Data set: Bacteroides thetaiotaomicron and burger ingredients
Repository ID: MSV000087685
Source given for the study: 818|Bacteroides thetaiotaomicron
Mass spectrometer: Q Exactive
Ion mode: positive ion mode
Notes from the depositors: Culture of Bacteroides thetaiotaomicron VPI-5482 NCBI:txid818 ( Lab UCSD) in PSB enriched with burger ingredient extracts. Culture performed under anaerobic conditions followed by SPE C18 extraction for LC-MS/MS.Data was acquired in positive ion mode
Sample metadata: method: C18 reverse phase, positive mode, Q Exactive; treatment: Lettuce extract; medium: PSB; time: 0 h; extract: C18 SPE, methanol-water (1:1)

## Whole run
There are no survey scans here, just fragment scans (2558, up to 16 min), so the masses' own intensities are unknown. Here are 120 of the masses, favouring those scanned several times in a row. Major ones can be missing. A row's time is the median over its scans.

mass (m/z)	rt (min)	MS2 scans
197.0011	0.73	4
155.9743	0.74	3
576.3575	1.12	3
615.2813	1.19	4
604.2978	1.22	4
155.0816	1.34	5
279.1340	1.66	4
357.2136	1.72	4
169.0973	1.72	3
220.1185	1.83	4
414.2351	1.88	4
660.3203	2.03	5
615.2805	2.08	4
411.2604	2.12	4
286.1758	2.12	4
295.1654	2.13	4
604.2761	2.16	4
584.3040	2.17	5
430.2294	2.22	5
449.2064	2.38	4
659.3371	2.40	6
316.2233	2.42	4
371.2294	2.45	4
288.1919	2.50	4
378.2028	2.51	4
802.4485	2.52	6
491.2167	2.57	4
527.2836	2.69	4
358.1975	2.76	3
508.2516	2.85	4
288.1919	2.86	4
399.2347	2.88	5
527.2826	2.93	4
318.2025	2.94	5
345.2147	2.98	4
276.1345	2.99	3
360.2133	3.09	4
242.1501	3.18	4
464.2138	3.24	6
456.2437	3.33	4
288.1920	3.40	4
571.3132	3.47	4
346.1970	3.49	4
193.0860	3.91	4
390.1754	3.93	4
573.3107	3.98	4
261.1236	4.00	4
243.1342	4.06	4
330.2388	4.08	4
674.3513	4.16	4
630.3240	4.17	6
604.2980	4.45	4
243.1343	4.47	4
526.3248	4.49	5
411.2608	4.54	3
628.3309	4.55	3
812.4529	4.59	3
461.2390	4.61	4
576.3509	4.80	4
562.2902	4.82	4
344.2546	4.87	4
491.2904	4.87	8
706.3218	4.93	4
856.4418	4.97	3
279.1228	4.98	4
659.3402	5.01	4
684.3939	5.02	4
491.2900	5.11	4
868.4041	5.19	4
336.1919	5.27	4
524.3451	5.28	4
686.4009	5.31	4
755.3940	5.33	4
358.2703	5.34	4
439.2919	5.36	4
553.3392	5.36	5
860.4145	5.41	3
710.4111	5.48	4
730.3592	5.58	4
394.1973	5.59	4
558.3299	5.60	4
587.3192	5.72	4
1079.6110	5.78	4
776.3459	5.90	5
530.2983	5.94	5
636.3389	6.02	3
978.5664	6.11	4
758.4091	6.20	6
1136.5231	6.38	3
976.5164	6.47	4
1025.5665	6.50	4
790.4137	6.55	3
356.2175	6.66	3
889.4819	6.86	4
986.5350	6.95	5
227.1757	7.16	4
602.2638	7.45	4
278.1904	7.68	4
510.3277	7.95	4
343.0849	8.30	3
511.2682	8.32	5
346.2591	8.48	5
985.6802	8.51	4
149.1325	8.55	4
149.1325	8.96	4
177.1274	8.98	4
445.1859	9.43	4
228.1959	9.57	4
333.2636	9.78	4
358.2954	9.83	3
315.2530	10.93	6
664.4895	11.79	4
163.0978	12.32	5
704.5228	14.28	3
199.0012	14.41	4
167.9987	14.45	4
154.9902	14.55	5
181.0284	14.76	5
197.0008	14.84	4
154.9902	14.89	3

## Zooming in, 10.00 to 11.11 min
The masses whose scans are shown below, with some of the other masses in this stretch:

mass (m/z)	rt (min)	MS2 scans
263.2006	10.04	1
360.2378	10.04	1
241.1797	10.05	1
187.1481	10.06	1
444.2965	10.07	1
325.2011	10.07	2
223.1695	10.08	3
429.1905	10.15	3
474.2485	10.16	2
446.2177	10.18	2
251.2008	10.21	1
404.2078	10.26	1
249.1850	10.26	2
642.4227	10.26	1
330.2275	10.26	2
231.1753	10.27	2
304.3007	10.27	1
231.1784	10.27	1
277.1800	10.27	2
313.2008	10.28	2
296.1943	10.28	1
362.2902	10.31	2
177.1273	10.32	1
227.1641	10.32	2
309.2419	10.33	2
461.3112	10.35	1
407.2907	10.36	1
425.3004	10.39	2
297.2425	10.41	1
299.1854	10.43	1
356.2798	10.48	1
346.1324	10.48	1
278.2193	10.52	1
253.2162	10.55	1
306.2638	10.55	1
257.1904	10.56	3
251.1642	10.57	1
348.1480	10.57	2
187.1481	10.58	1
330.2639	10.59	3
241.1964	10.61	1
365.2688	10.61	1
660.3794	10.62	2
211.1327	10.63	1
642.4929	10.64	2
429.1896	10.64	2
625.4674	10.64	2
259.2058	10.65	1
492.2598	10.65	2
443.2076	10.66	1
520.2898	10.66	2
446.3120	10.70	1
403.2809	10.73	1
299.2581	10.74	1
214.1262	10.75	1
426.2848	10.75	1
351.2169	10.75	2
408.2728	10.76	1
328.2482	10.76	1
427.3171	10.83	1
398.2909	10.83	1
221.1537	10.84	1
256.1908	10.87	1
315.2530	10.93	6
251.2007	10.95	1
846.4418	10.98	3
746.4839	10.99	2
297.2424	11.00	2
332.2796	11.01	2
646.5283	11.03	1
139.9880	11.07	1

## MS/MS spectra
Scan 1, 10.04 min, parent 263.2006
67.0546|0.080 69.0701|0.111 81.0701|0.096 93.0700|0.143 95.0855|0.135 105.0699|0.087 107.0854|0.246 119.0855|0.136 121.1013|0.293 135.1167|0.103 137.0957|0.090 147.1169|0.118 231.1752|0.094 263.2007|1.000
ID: Ion formula C17H27O2+; adduct and structure open.
Peaks: 67.0546 C5H7+; 69.0701 C5H9+; 81.0701 C6H9+; 93.0700 C7H9+; 95.0855 C7H11+; 105.0699 C8H9+; 107.0854 C8H11+; 119.0855 C9H11+; 121.1013 C9H13+; 135.1167 C10H15+; 137.0957 C9H13O+; 147.1169 C11H15+; 231.1752 C16H23O+ (loss of CH4O); 263.2007 C17H27O2+ precursor

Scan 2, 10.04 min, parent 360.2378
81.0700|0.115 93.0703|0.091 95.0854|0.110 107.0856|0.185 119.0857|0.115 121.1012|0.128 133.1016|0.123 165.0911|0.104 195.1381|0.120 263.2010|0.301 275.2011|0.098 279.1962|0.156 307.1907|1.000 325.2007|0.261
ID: Ion C18H34NO6+, likely [M+NH4]+ of C18H30O6; structure open.
Peaks: 81.0700 C6H9+; 93.0703 C7H9+; 95.0854 C7H11+; 107.0856 C8H11+; 119.0857 C9H11+; 121.1012 C9H13+; 133.1016 C10H13+; 165.0911 C10H13O2+; 195.1381 C12H19O2+; 263.2010 C17H27O2+; 279.1962 C17H27O3+; 307.1907 C18H27O4+ (loss of 2 H2O + NH3); 325.2007 C18H29O5+ (loss of H2O + NH3)

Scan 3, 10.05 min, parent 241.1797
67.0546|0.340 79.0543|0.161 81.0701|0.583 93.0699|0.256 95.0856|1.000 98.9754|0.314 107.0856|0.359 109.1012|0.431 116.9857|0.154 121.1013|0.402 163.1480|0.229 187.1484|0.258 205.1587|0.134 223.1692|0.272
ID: Ion formula C14H25O3+; adduct and structure open.
Peaks: 67.0546 C5H7+; 79.0543 C6H7+; 81.0701 C6H9+; 93.0699 C7H9+; 95.0856 C7H11+; 107.0856 C8H11+; 109.1012 C8H13+; 121.1013 C9H13+; 163.1480 C12H19+ (loss of C2H6O3); 187.1484 C14H19+ (loss of 3 H2O); 205.1587 C14H21O+ (loss of 2 H2O); 223.1692 C14H23O2+ (loss of H2O)

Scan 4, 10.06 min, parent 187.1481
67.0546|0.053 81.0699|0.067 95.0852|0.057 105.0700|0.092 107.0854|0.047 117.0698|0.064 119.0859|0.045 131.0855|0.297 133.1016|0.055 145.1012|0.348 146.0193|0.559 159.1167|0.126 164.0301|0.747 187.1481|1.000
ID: Best ion formula, uncertain: C14H19+.

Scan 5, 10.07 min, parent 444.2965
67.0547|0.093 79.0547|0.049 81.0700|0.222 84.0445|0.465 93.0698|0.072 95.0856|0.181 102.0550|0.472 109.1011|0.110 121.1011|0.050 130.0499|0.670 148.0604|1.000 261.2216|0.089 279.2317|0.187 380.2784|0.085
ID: Tentatively 2-(17-carboxyheptadecanoylamino)pentanedioic acid, O=C(O)CCCCCCCCCCCCCCCCC(=O)NC(CCC(=O)O)C(=O)O or a related isomer (C23H41NO7, [M+H]+). Class: Carboxylic acids and derivatives.
Peaks: 67.0547 C5H7+; 79.0547 C6H7+; 81.0700 C6H9+; 84.0445 C4H6NO+; 93.0698 C7H9+; 95.0856 C7H11+; 102.0550 C4H8NO2+; 109.1011 C8H13+; 121.1011 C9H13+; 130.0499 C5H8NO3+; 148.0604 C5H10NO4+; 261.2216 C18H29O+; 279.2317 C18H31O2+; 380.2784 C22H38NO4+ (loss of CH2O2 + H2O)
Chance of each structure for C23H41NO7 [M+H]+: 2-(17-carboxyheptadecanoylamino)pentanedioic acid, O=C(O)CCCCCCCCCCCCCCCCC(=O)NC(CCC(=O)O)C(=O)O (0.17); O=C(O)CCC(NC(=O)CCCCCCCC1OC1CCCCCCCCO)C(=O)O (in silico) (0.05); CCCCCCC(O)CC1OC1CCCCCCCC(=O)NC(CCC(=O)O)C(=O)O (in silico) (0.04); none of these (0.74)

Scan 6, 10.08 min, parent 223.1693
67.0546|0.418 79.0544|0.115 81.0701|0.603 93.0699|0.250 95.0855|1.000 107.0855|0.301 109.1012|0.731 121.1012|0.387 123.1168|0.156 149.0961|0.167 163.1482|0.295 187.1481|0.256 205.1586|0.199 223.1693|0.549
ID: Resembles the [M+H]+ spectrum of FA 18:3 (m/z 279.2319); the precursor differs by -C4H8. That gives C14H22O2 ([M+H]+). Suggests C4H8 fewer (shorter chain). The formula is firmer than the structure.
Peaks: 67.0546 C5H7+; 79.0544 C6H7+; 81.0701 C6H9+; 93.0699 C7H9+; 95.0855 C7H11+; 107.0855 C8H11+; 109.1012 C8H13+; 121.1012 C9H13+; 123.1168 C9H15+; 149.0961 C10H13O+ (loss of C4H10O); 163.1482 C12H19+ (loss of C2H4O2); 187.1481 C14H19+ (loss of 2 H2O); 205.1586 C14H21O+ (loss of H2O); 223.1693 C14H23O2+ precursor

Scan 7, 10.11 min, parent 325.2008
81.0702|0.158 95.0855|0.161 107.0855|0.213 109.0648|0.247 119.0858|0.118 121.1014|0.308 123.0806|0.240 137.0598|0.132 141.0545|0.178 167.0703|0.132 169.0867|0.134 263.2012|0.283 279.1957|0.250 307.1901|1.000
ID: Comes out with scan 2, and the two masses fit one molecule, C18H30O6, as [M+NH4]+ there and [M+H-H2O]+ here. So this ion is probably C18H29O5+.
Peaks: 81.0702 C6H9+; 95.0855 C7H11+; 107.0855 C8H11+; 109.0648 C7H9O+; 119.0858 C9H11+; 121.1014 C9H13+; 123.0806 C8H11O+; 137.0598 C8H9O2+; 141.0545 C7H9O3+; 167.0703 C9H11O3+; 169.0867 C9H13O3+; 263.2012 C17H27O2+ (loss of CH2O3); 279.1957 C17H27O3+ (loss of CH2O2); 307.1901 C18H27O4+ (loss of H2O)

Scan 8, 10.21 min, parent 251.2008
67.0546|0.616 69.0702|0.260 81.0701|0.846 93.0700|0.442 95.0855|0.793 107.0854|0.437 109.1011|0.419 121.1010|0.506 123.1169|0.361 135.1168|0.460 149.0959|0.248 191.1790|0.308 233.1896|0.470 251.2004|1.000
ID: Ion formula C16H27O2+; adduct and structure open. Class: Fatty Acyls.
Peaks: 67.0546 C5H7+; 69.0702 C5H9+; 81.0701 C6H9+; 93.0700 C7H9+; 95.0855 C7H11+; 107.0854 C8H11+; 109.1011 C8H13+; 121.1010 C9H13+; 123.1169 C9H15+; 135.1168 C10H15+; 149.0959 C10H13O+; 191.1790 C14H23+ (loss of C2H4O2); 233.1896 C16H25O+ (loss of H2O); 251.2004 C16H27O2+ precursor

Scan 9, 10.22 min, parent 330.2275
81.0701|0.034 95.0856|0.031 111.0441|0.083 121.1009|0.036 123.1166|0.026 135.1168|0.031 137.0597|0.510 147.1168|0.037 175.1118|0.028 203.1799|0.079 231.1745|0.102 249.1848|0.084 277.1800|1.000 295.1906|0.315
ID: Ion formula C17H32NO5+; adduct and structure open.
Peaks: 111.0441 C6H7O2+; 137.0597 C8H9O2+; 203.1799 C15H23+; 231.1745 C16H23O+; 249.1848 C16H25O2+; 277.1800 C17H25O3+ (loss of 2 H2O + NH3); 295.1906 C17H27O4+ (loss of H2O + NH3)

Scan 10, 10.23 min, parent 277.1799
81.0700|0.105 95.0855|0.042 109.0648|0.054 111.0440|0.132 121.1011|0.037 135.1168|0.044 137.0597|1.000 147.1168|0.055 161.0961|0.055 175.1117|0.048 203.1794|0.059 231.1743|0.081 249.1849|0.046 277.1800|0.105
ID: Ion formula C17H25O3+; adduct and structure open.
Peaks: 81.0700 C6H9+; 95.0855 C7H11+; 109.0648 C7H9O+; 111.0440 C6H7O2+; 135.1168 C10H15+; 137.0597 C8H9O2+; 147.1168 C11H15+; 161.0961 C11H13O+; 175.1117 C12H15O+; 203.1794 C15H23+ (loss of C2H2O3); 231.1743 C16H23O+ (loss of CH2O2); 249.1849 C16H25O2+ (loss of CO); 277.1800 C17H25O3+ precursor

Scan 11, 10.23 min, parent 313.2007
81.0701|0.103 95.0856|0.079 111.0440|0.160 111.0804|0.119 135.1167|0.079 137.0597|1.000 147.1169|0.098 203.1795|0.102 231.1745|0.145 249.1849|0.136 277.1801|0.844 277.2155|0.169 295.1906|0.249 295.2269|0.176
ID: Best ion formula, uncertain: C17H29O5+.
Peaks: 81.0701 C6H9+; 95.0856 C7H11+; 111.0440 C6H7O2+; 111.0804 C7H11O+; 135.1167 C10H15+; 137.0597 C8H9O2+; 147.1169 C11H15+; 203.1795 C15H23+; 231.1745 C16H23O+; 249.1849 C16H25O2+ (loss of CH2O2 + H2O); 277.1801 C17H25O3+ (loss of 2 H2O); 295.1906 C17H27O4+ (loss of H2O)

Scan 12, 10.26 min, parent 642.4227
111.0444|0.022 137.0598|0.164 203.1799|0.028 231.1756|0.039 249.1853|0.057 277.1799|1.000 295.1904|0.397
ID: Best ion formula, uncertain: C34H60NO10+. This ion alone may not settle the call.
Peaks: 137.0598 C8H9O2+; 249.1853 C16H25O2+; 277.1799 C17H25O3+; 295.1904 C17H27O4+

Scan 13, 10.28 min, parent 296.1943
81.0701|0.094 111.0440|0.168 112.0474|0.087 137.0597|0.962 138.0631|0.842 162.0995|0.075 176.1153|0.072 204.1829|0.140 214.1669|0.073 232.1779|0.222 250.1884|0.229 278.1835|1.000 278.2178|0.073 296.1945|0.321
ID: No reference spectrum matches. No formula scored well. Mass differences fit H2O to 278.1835, CH2O2 to 250.1884, CH2O2 + H2O to 232.1779. Small ions: 81.0701 C6H9+.

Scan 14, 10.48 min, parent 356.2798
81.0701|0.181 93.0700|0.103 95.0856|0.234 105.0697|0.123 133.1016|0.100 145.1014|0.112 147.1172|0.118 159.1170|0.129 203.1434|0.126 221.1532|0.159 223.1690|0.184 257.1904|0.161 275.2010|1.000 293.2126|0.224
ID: Ion C20H38NO4+, likely [M+NH4]+ of C20H34O4; structure open.
Peaks: 81.0701 C6H9+; 93.0700 C7H9+; 95.0856 C7H11+; 105.0697 C8H9+; 133.1016 C10H13+; 145.1014 C11H13+; 147.1172 C11H15+; 159.1170 C12H15+; 223.1690 C14H23O2+; 257.1904 C18H25O+; 275.2010 C18H27O2+

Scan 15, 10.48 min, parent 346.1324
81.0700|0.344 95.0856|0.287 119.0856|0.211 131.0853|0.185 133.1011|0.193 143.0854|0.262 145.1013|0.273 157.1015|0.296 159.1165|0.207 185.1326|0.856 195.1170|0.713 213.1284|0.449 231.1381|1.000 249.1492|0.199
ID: Ion C15H24NO6S+, likely [M+NH4]+ of C15H20O6S; structure open.
Peaks: 81.0700 C6H9+; 95.0856 C7H11+; 119.0856 C9H11+; 131.0853 C10H11+; 133.1011 C10H13+; 143.0854 C11H11+; 145.1013 C11H13+; 157.1015 C12H13+; 159.1165 C12H15+; 185.1326 C14H17+; 249.1492 C15H21O3+ (loss of H3NO3S)

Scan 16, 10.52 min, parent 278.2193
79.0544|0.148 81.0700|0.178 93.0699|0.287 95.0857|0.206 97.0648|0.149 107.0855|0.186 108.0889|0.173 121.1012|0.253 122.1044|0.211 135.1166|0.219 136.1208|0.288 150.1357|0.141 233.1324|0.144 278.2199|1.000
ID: Ion formula C18H29O2+; adduct and structure open. What was isolated is the M+1 isotope of that ion.

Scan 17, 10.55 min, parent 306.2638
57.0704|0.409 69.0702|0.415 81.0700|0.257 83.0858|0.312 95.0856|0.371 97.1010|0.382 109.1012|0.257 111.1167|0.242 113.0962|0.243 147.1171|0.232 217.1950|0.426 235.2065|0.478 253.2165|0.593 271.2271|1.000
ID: Tentatively 8,16-dihydroxyhexadecanoic acid, O=C(O)CCCCCCC(O)CCCCCCCCO or a related isomer (C16H32O4, [M+NH4]+). Class: Fatty Acyls.
Peaks: 57.0704 C4H9+; 69.0702 C5H9+; 81.0700 C6H9+; 83.0858 C6H11+; 95.0856 C7H11+; 97.1010 C7H13+; 109.1012 C8H13+; 111.1167 C8H15+; 113.0962 C7H13O+; 147.1171 C11H15+; 217.1950 C16H25+; 235.2065 C16H27O+; 253.2165 C16H29O2+ (loss of 2 H2O + NH3); 271.2271 C16H31O3+ (loss of H2O + NH3)

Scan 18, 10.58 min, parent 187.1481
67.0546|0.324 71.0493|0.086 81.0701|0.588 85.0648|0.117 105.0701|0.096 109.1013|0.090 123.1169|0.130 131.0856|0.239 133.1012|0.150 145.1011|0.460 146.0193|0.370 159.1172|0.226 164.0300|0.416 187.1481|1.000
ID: Best ion formula, uncertain: C14H19+.
Peaks: 67.0546 C5H7+; 81.0701 C6H9+; 105.0701 C8H9+ (loss of C6H10); 109.1013 C8H13+ (loss of C6H6); 123.1169 C9H15+ (loss of C5H4); 131.0856 C10H11+ (loss of C4H8); 133.1012 C10H13+ (loss of C4H6); 145.1011 C11H13+ (loss of C3H6); 159.1172 C12H15+ (loss of C2H4); 187.1481 C14H19+ precursor

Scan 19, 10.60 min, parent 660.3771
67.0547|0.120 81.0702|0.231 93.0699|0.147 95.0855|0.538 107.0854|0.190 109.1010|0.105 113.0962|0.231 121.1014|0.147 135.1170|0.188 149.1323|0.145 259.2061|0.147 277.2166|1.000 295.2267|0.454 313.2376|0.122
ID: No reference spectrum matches. Tentative formulas, best first: C36H54NO10+ 0.14. Small ions: 149.1323 C11H17+, 135.1170 C10H15+, 121.1014 C9H13+, 113.0962 C7H13O+, 109.1010 C8H13+, 107.0854 C8H11+, 95.0855 C7H11+, 93.0699 C7H9+, 81.0702 C6H9+, 67.0547 C5H7+.

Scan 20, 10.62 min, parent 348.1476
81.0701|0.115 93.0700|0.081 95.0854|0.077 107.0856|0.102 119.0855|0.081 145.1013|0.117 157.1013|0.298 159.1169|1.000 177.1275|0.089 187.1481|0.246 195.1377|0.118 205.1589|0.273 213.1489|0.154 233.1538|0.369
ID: Ion C15H26NO6S+, likely [M+NH4]+ of C15H22O6S; structure open.
Peaks: 81.0701 C6H9+; 93.0700 C7H9+; 95.0854 C7H11+; 107.0856 C8H11+; 119.0855 C9H11+; 145.1013 C11H13+; 157.1013 C12H13+; 159.1169 C12H15+; 177.1275 C12H17O+; 187.1481 C14H19+; 195.1377 C12H19O2+; 205.1589 C14H21O+; 213.1489 C12H21O3+

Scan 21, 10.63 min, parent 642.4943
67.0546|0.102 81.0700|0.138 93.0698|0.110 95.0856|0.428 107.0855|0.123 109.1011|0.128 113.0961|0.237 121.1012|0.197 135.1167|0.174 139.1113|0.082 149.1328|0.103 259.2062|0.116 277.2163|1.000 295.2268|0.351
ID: Best ion formula, uncertain: C36H68NO8+. This ion alone may not settle the call.
Peaks: 67.0546 C5H7+; 81.0700 C6H9+; 93.0698 C7H9+; 95.0856 C7H11+; 107.0855 C8H11+; 109.1011 C8H13+; 113.0961 C7H13O+; 121.1012 C9H13+; 135.1167 C10H15+; 139.1113 C9H15O+; 149.1328 C11H17+; 259.2062 C18H27O+; 277.2163 C18H29O2+; 295.2268 C18H31O3+

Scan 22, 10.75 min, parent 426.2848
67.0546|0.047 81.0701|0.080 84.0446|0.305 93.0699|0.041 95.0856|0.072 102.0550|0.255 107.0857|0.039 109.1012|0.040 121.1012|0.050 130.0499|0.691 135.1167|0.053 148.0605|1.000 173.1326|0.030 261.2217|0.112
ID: Ion C23H40NO6+, likely [M+H]+ of C23H39NO6; structure open. Class: Carboxylic acids and derivatives.
Peaks: 67.0546 C5H7+; 81.0701 C6H9+; 84.0446 C4H6NO+; 93.0699 C7H9+; 95.0856 C7H11+; 102.0550 C4H8NO2+; 109.1012 C8H13+; 121.1012 C9H13+; 130.0499 C5H8NO3+; 135.1167 C10H15+; 148.0605 C5H10NO4+; 261.2217 C18H29O+

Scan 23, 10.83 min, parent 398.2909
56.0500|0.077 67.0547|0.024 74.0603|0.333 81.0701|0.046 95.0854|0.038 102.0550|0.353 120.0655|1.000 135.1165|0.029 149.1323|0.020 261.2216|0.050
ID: Ion C22H40NO5+, likely [M+H]+ of C22H39NO5; structure open. Class: Carboxylic acids and derivatives.
Peaks: 56.0500 C3H6N+; 74.0603 C3H8NO+; 81.0701 C6H9+; 102.0550 C4H8NO2+; 120.0655 C4H10NO3+; 261.2216 C18H29O+

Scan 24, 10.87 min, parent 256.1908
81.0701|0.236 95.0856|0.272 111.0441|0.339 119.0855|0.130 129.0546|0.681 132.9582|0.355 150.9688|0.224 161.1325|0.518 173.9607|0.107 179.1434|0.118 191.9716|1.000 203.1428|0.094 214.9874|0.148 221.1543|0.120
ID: Best ion formula, uncertain: C14H26NO3+.
Peaks: 81.0701 C6H9+; 95.0856 C7H11+; 111.0441 C6H7O2+; 119.0855 C9H11+; 129.0546 C6H9O3+; 161.1325 C12H17+; 179.1434 C12H19O+ (loss of C2H7NO2); 203.1428 C14H19O+ (loss of 2 H2O + NH3); 221.1543 C14H21O2+ (loss of H2O + NH3)

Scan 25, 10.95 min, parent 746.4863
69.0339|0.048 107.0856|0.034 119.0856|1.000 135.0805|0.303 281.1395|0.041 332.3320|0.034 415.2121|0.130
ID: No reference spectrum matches. Tentative formulas, best first: C42H68NO10+ 0.17. Small ions: 135.0805 C9H11O+, 119.0856 C9H11+.

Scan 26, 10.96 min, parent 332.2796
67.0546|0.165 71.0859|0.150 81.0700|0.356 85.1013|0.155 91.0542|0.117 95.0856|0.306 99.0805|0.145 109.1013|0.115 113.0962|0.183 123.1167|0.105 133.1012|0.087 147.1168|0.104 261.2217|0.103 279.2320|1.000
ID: Ion C18H38NO4+, likely [M+NH4]+ of C18H34O4; structure open.
Peaks: 67.0546 C5H7+; 71.0859 C5H11+; 81.0700 C6H9+; 85.1013 C6H13+; 91.0542 C7H7+; 95.0856 C7H11+; 99.0805 C6H11O+; 109.1013 C8H13+; 113.0962 C7H13O+; 123.1167 C9H15+; 133.1012 C10H13+; 147.1168 C11H15+; 261.2217 C18H29O+; 279.2320 C18H31O2+ (loss of 2 H2O + NH3)

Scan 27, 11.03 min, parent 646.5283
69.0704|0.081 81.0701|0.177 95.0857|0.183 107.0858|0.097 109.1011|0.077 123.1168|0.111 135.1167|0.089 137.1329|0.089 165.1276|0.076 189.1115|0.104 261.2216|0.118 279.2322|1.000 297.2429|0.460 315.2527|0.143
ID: Ion C36H72NO8+, likely [2M+NH4]+ of C18H34O4; structure open. This ion alone may not settle the call.
Peaks: 69.0704 C5H9+; 81.0701 C6H9+; 95.0857 C7H11+; 107.0858 C8H11+; 109.1011 C8H13+; 123.1168 C9H15+; 135.1167 C10H15+; 137.1329 C10H17+; 165.1276 C11H17O+; 189.1115 C9H17O4+; 261.2216 C18H29O+; 279.2322 C18H31O2+; 297.2429 C18H33O3+; 315.2527 C18H35O4+

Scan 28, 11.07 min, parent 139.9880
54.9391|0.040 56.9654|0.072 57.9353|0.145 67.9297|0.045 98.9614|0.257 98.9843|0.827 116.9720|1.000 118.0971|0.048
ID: Reads as inorganic or metal-containing ion.

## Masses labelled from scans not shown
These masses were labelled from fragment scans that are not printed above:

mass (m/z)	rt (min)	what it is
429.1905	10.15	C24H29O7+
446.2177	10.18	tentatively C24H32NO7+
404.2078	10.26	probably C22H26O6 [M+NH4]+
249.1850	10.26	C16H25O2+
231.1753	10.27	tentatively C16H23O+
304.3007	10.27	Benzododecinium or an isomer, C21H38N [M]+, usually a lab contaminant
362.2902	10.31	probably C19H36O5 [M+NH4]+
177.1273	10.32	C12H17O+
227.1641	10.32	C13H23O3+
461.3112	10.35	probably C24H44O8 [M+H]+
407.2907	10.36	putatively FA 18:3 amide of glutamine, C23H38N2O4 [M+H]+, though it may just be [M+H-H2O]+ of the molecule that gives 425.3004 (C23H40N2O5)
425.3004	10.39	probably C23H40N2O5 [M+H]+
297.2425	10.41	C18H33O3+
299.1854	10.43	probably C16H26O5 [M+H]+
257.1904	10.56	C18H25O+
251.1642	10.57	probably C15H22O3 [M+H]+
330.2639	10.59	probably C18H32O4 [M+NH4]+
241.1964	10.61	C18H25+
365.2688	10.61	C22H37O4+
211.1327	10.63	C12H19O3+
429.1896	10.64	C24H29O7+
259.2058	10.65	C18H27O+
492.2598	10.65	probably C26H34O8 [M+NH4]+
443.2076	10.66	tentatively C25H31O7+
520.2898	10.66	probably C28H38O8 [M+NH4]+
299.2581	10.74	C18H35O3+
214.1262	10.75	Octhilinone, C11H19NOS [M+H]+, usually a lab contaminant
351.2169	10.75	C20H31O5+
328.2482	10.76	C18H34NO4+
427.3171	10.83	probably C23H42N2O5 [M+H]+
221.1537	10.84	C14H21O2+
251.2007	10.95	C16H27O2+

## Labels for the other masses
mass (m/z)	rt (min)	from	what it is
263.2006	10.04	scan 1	C17H27O2+
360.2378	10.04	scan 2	probably C18H30O6 [M+NH4]+
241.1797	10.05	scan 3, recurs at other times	C14H25O3+ (perhaps background, or a peak's tail)
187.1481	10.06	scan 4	tentatively C14H19+
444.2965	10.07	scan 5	tentatively 2-(17-carboxyheptadecanoylamino)pentanedioic acid or an isomer, C23H41NO7 [M+H]+
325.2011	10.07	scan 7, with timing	probably [M+H-H2O]+ of the molecule that gives 360.2378 (C18H30O6)
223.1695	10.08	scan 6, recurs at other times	probably C14H22O2 [M+H]+ (perhaps background, or a peak's tail)
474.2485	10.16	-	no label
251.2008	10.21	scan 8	C16H27O2+
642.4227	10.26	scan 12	tentatively C34H60NO10+
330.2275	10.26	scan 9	C17H32NO5+
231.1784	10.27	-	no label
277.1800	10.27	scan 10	C17H25O3+
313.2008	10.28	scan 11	tentatively C17H29O5+
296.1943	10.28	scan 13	no label
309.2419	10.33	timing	probably [M+H-2H2O]+ of the molecule that gives 362.2902 (C19H36O5)
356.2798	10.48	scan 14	probably C20H34O4 [M+NH4]+
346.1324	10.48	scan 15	probably C15H20O6S [M+NH4]+
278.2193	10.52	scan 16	perhaps an isotope peak of C18H29O2+
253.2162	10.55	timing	probably [M+H-2H2O]+ of the molecule that gives 306.2638 (tentatively 8,16-dihydroxyhexadecanoic acid or an isomer)
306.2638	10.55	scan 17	tentatively 8,16-dihydroxyhexadecanoic acid or an isomer, C16H32O4 [M+NH4]+
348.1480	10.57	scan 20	probably C15H22O6S [M+NH4]+
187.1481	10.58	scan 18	tentatively C14H19+
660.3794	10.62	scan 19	no label
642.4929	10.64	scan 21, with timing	probably [2M+NH4]+ of the molecule that gives 330.2639 (C18H32O4)
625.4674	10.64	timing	probably [2M+H]+ of the molecule that gives 330.2639 (C18H32O4)
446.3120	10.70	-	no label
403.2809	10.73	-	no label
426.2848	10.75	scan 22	probably C23H39NO6 [M+H]+
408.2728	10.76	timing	probably [M+H-H2O]+ of the molecule that gives 426.2848 (C23H39NO6)
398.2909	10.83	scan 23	probably C22H39NO5 [M+H]+
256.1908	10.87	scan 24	tentatively C14H26NO3+
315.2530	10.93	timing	probably [M+H]+ of the molecule that gives 332.2796 (C18H34O4)
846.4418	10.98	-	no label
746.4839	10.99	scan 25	no label
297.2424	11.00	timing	probably [M+H-H2O]+ of the molecule that gives 332.2796 (C18H34O4)
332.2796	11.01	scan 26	probably C18H34O4 [M+NH4]+
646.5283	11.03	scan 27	probably C18H34O4 [2M+NH4]+
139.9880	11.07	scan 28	probably an inorganic or metal-containing ion

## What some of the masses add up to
- At 10.04 min, 2 masses probably come from one molecule, C18H30O6: 360.2378 [M+NH4]+ and 325.2011 [M+H-H2O]+.
- At 10.31 min, 2 masses probably come from one molecule, C19H36O5: 362.2902 [M+NH4]+ and 309.2419 [M+H-2H2O]+.
- At 10.55 min, 2 masses probably come from one molecule, tentatively 8,16-dihydroxyhexadecanoic acid or an isomer (C16H32O4): 306.2638 [M+NH4]+ and 253.2162 [M+H-2H2O]+.
- At 10.59 min, 3 masses probably come from one molecule, C18H32O4: 330.2639 [M+NH4]+, 625.4674 [2M+H]+ and 642.4929 [2M+NH4]+.
- At 10.75 min, 2 masses probably come from one molecule, C23H39NO6: 426.2848 [M+H]+ and 408.2728 [M+H-H2O]+.
- At 11.01 min, 3 masses probably come from one molecule, C18H34O4: 332.2796 [M+NH4]+, 315.2530 [M+H]+ and 297.2424 [M+H-H2O]+.